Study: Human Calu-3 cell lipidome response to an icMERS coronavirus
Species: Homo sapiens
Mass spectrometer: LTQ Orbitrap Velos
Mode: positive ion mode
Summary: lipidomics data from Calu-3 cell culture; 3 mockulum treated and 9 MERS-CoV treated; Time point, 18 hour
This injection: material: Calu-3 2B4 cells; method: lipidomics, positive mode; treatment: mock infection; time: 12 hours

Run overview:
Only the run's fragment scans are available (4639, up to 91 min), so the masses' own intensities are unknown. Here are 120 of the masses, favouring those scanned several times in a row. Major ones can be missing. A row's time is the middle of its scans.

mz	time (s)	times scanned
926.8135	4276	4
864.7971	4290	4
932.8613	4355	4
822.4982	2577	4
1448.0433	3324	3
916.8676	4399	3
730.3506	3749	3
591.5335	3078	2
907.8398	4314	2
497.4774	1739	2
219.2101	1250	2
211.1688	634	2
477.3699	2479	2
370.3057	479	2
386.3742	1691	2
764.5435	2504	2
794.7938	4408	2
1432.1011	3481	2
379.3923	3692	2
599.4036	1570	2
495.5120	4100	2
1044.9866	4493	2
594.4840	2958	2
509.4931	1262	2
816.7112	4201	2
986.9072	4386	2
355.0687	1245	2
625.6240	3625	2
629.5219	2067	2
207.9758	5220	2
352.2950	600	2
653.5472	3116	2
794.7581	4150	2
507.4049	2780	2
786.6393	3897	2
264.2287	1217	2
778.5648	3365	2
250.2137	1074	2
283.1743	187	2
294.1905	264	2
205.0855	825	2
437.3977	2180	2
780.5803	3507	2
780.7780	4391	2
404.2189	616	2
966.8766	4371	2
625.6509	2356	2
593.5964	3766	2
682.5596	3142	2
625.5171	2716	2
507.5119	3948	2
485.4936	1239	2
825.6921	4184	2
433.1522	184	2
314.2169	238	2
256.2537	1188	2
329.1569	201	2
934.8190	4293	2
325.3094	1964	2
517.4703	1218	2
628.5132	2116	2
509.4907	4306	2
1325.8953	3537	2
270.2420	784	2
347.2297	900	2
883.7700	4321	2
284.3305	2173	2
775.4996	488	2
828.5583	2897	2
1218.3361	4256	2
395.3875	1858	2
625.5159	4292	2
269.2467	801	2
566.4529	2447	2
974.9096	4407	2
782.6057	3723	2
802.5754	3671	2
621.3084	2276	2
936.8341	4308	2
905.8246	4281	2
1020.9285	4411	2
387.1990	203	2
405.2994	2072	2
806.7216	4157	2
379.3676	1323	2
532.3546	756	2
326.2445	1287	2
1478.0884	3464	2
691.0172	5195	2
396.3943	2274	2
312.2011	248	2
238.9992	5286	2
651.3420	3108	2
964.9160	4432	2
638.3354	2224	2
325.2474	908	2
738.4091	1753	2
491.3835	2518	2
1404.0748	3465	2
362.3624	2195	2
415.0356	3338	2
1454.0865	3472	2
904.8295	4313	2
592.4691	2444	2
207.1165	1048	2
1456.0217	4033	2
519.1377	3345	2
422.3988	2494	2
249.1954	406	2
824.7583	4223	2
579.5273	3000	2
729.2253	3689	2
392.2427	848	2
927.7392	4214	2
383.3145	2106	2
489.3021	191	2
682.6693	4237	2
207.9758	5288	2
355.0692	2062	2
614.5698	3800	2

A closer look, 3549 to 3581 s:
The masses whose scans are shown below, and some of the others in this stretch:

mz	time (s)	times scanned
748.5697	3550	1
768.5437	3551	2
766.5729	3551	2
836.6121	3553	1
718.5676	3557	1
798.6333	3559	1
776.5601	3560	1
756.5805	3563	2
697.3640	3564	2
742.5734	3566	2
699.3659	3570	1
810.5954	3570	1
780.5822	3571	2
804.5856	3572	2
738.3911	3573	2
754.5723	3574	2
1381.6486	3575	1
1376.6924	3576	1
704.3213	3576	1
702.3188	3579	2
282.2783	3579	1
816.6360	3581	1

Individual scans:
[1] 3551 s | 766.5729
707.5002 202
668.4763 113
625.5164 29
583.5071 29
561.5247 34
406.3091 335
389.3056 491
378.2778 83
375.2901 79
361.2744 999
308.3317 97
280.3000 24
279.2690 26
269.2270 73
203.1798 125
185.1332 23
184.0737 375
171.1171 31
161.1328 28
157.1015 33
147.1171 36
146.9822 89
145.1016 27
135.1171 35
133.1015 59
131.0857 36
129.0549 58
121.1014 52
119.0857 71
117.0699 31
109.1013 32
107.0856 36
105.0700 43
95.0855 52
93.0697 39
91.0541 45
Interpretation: Composition C44H81NO7P+; not identified further. Confidence 1.00.
Fragment ions:
91.0541 C7H7+
95.0855 C7H11+
105.0700 C8H9+
119.0857 C9H11+
121.1014 C9H13+
129.0549 C6H9O3+
133.1015 C10H13+
184.0737 C5H15NO4P+
203.1798 C15H23+
269.2270 C20H29+
308.3317 C21H42N+
361.2744 C23H37O3+
375.2901 C24H39O3+
378.2778 C19H41NO4P+
389.3056 C25H41O3+
406.3091 C21H45NO4P+
668.4763 C38H69O7P+•
707.5002 C41H72O7P+

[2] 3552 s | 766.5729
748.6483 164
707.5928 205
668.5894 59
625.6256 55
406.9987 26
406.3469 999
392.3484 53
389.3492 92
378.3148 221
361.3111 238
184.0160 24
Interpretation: Tentative composition C44H81NO7P+. A better scan would help confirm this. Confidence 0.76.
Fragment ions:
361.3111 C24H41O2+
406.3469 C29H44N+

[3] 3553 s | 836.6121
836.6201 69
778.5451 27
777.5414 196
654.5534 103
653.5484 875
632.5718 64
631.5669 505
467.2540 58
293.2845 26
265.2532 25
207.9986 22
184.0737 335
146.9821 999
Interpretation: C46H88NNaO8P+; most likely C46H88NO8P as [M+Na]+. No structure assigned. Confidence 0.82. Class: Glycerophospholipids. A better scan would help confirm this.
Fragment ions:
146.9821 C2H5NaO4P+
467.2540 C23H41NaO6P+
631.5669 C41H75O4+
777.5414 C43H79NaO8P+
836.6201 C46H88NNaO8P+ (precursor)

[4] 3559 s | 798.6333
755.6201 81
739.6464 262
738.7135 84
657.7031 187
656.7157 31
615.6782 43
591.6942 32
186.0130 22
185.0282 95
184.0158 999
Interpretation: Tentative composition C46H89NO7P+. A better scan would help confirm this. Confidence 0.70.
Fragment ions:
184.0158 C7H7NO3P+

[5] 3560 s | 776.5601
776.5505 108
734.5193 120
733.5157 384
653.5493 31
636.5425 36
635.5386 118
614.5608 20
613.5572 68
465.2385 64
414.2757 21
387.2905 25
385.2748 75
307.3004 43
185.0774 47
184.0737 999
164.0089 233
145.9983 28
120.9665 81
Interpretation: Tentative composition C45H79NO7P+. A better scan would help confirm this. Confidence 0.67.
Fragment ions:
184.0737 C5H15NO4P+
307.3004 C21H39O+
385.2748 C25H37O3+
613.5572 C41H73O3+
733.5157 C43H74O7P+
776.5505 C45H79NO7P+ (precursor)

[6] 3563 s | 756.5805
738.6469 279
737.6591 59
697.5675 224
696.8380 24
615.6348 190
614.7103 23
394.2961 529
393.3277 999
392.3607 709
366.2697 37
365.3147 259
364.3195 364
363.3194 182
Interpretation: Tentative composition C43H81NO7P+. What was isolated is the M+2 isotope of that ion.

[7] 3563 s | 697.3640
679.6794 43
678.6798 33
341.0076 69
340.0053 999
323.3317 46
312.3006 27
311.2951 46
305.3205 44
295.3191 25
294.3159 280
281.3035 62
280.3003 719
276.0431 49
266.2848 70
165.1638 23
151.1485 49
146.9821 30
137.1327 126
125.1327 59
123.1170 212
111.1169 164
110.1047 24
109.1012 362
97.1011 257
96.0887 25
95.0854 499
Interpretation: Fragments with one fitting formula: 137.1327 C10H17+, 125.1327 C9H17+, 123.1170 C9H15+, 111.1169 C8H15+, 109.1012 C8H13+, 97.1011 C7H13+, 95.0854 C7H11+. Formula: undetermined. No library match.

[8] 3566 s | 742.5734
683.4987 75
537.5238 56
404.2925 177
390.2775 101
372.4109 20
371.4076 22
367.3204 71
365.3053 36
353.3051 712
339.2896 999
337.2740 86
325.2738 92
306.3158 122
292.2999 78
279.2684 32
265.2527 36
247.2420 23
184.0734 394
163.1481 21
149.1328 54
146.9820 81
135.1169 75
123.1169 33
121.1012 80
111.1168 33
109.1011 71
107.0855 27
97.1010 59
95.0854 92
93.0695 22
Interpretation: Tentative composition C42H81NO7P+.
Fragment ions:
95.0854 C7H11+
97.1010 C7H13+
109.1011 C8H13+
121.1012 C9H13+
135.1169 C10H15+
149.1328 C11H17+
184.0734 C5H15NO4P+
292.2999 C20H38N+
306.3158 C21H40N+
325.2738 C20H37O3+
337.2740 C21H37O3+
339.2896 C21H39O3+
353.3051 C22H41O3+
367.3204 C23H43O3+
390.2775 C20H41NO4P+
404.2925 C21H43NO4P+
537.5238 C35H69O3+

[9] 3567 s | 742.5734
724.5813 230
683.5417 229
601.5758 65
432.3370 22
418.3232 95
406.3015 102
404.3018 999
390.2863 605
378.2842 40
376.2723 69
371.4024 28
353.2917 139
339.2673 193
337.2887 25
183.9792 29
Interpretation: Tentative composition C42H81NO7P+. A better scan would help confirm this.

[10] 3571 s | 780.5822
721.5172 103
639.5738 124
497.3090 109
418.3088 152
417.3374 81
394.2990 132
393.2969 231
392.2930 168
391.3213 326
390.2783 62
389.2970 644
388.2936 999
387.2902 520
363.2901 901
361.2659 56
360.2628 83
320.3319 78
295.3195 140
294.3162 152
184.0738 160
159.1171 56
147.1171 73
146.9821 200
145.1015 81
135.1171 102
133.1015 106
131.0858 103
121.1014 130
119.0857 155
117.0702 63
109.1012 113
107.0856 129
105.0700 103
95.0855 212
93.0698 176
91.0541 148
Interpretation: Fragments with one fitting formula: 159.1171 C12H15+, 147.1171 C11H15+, 145.1015 C11H13+, 135.1171 C10H15+, 133.1015 C10H13+, 131.0858 C10H11+, 121.1014 C9H13+, 119.0857 C9H11+, 117.0702 C9H9+, 109.1012 C8H13+, 107.0856 C8H11+, 105.0700 C8H9+, 95.0855 C7H11+, 93.0698 C7H9+, 91.0541 C7H7+. Formula: undetermined. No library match.

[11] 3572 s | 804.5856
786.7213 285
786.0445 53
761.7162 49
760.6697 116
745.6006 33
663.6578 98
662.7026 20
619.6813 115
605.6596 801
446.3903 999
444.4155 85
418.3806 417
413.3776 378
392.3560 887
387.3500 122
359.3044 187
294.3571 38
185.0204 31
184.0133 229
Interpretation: Composition C47H83NO7P+; not identified further. Confidence 0.94. Class: Glycerophospholipids. A better scan would help confirm this.
Fragment ions:
387.3500 C26H45NO+•
413.3776 C29H49O+

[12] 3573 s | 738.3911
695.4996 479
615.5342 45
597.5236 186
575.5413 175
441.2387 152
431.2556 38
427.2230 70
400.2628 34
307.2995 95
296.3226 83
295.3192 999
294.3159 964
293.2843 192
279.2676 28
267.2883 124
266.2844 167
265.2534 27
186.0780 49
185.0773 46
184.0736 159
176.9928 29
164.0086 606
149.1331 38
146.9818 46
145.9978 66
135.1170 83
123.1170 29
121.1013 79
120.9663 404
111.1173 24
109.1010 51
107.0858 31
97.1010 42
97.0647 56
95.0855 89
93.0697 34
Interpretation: Fragments with one fitting formula: 135.1170 C10H15+, 121.1013 C9H13+, 109.1010 C8H13+, 97.0647 C6H9O+, 95.0855 C7H11+. Formula: undetermined. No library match.

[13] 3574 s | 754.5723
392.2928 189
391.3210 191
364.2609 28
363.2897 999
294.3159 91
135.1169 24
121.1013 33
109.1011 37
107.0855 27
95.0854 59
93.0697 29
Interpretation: Composition C43H81NO7P+; not identified further. Confidence 1.00.
Fragment ions:
95.0854 C7H11+
294.3159 C20H40N+
363.2897 C23H39O3+
391.3210 C25H43O3+
392.2928 C20H43NO4P+

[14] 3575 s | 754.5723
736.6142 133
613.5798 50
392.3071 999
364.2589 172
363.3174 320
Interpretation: Tentative composition C43H81NO7P+. A better scan would help confirm this. Confidence 0.75.

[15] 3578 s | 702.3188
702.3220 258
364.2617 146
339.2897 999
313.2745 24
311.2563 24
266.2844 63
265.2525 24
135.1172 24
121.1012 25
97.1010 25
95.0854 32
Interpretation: Level 4: C37H41F2N7O5 | [M+H]+.

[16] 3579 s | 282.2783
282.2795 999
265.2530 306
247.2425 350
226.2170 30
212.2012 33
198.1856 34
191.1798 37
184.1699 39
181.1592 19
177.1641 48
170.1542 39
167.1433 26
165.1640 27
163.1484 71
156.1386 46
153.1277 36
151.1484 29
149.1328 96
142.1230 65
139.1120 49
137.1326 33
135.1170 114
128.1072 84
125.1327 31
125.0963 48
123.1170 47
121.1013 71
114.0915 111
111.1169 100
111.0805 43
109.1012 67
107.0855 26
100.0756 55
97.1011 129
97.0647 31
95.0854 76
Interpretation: A weak lead: FA 18:1 amide, C18H35NO, [M+H]+. Confidence 0.61.
Fragment ions:
95.0854 C7H11+
97.0647 C6H9O+
97.1011 C7H13+
100.0756 C5H10NO+
107.0855 C8H11+
109.1012 C8H13+
111.0805 C7H11O+
111.1169 C8H15+
114.0915 C6H12NO+
121.1013 C9H13+
123.1170 C9H15+
125.0963 C8H13O+
125.1327 C9H17+
128.1072 C7H14NO+
135.1170 C10H15+
137.1326 C10H17+
139.1120 C9H15O+
142.1230 C8H16NO+
149.1328 C11H17+
151.1484 C11H19+
153.1277 C10H17O+
156.1386 C9H18NO+
165.1640 C12H21+
167.1433 C11H19O+
170.1542 C10H20NO+
181.1592 C12H21O+
184.1699 C11H22NO+
198.1856 C12H24NO+
212.2012 C13H26NO+
226.2170 C14H28NO+
247.2425 C18H31+
265.2530 C18H33O+
282.2795 C18H36NO+ (precursor)

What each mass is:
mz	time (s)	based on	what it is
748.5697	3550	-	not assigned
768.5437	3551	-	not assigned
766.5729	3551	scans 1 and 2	C44H81NO7P+
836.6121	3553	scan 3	probably C46H88NO8P [M+Na]+
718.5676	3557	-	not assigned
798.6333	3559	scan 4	tentatively C46H89NO7P+
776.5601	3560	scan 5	tentatively C45H79NO7P+
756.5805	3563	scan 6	perhaps an isotope peak of C43H81NO7P+
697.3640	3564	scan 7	not assigned
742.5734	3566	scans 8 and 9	tentatively C42H81NO7P+
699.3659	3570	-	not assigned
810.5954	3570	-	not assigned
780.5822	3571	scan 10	not assigned
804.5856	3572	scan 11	probably C47H83NO7P+
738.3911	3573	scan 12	not assigned
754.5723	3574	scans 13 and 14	C43H81NO7P+
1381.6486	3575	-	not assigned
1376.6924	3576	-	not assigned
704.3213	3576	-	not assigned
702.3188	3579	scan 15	probably C37H41F2N7O5 [M+H]+
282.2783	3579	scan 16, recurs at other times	tentatively FA 18:1 amide, C18H35NO [M+H]+, usually a lab contaminant (perhaps background, or a peak's tail)
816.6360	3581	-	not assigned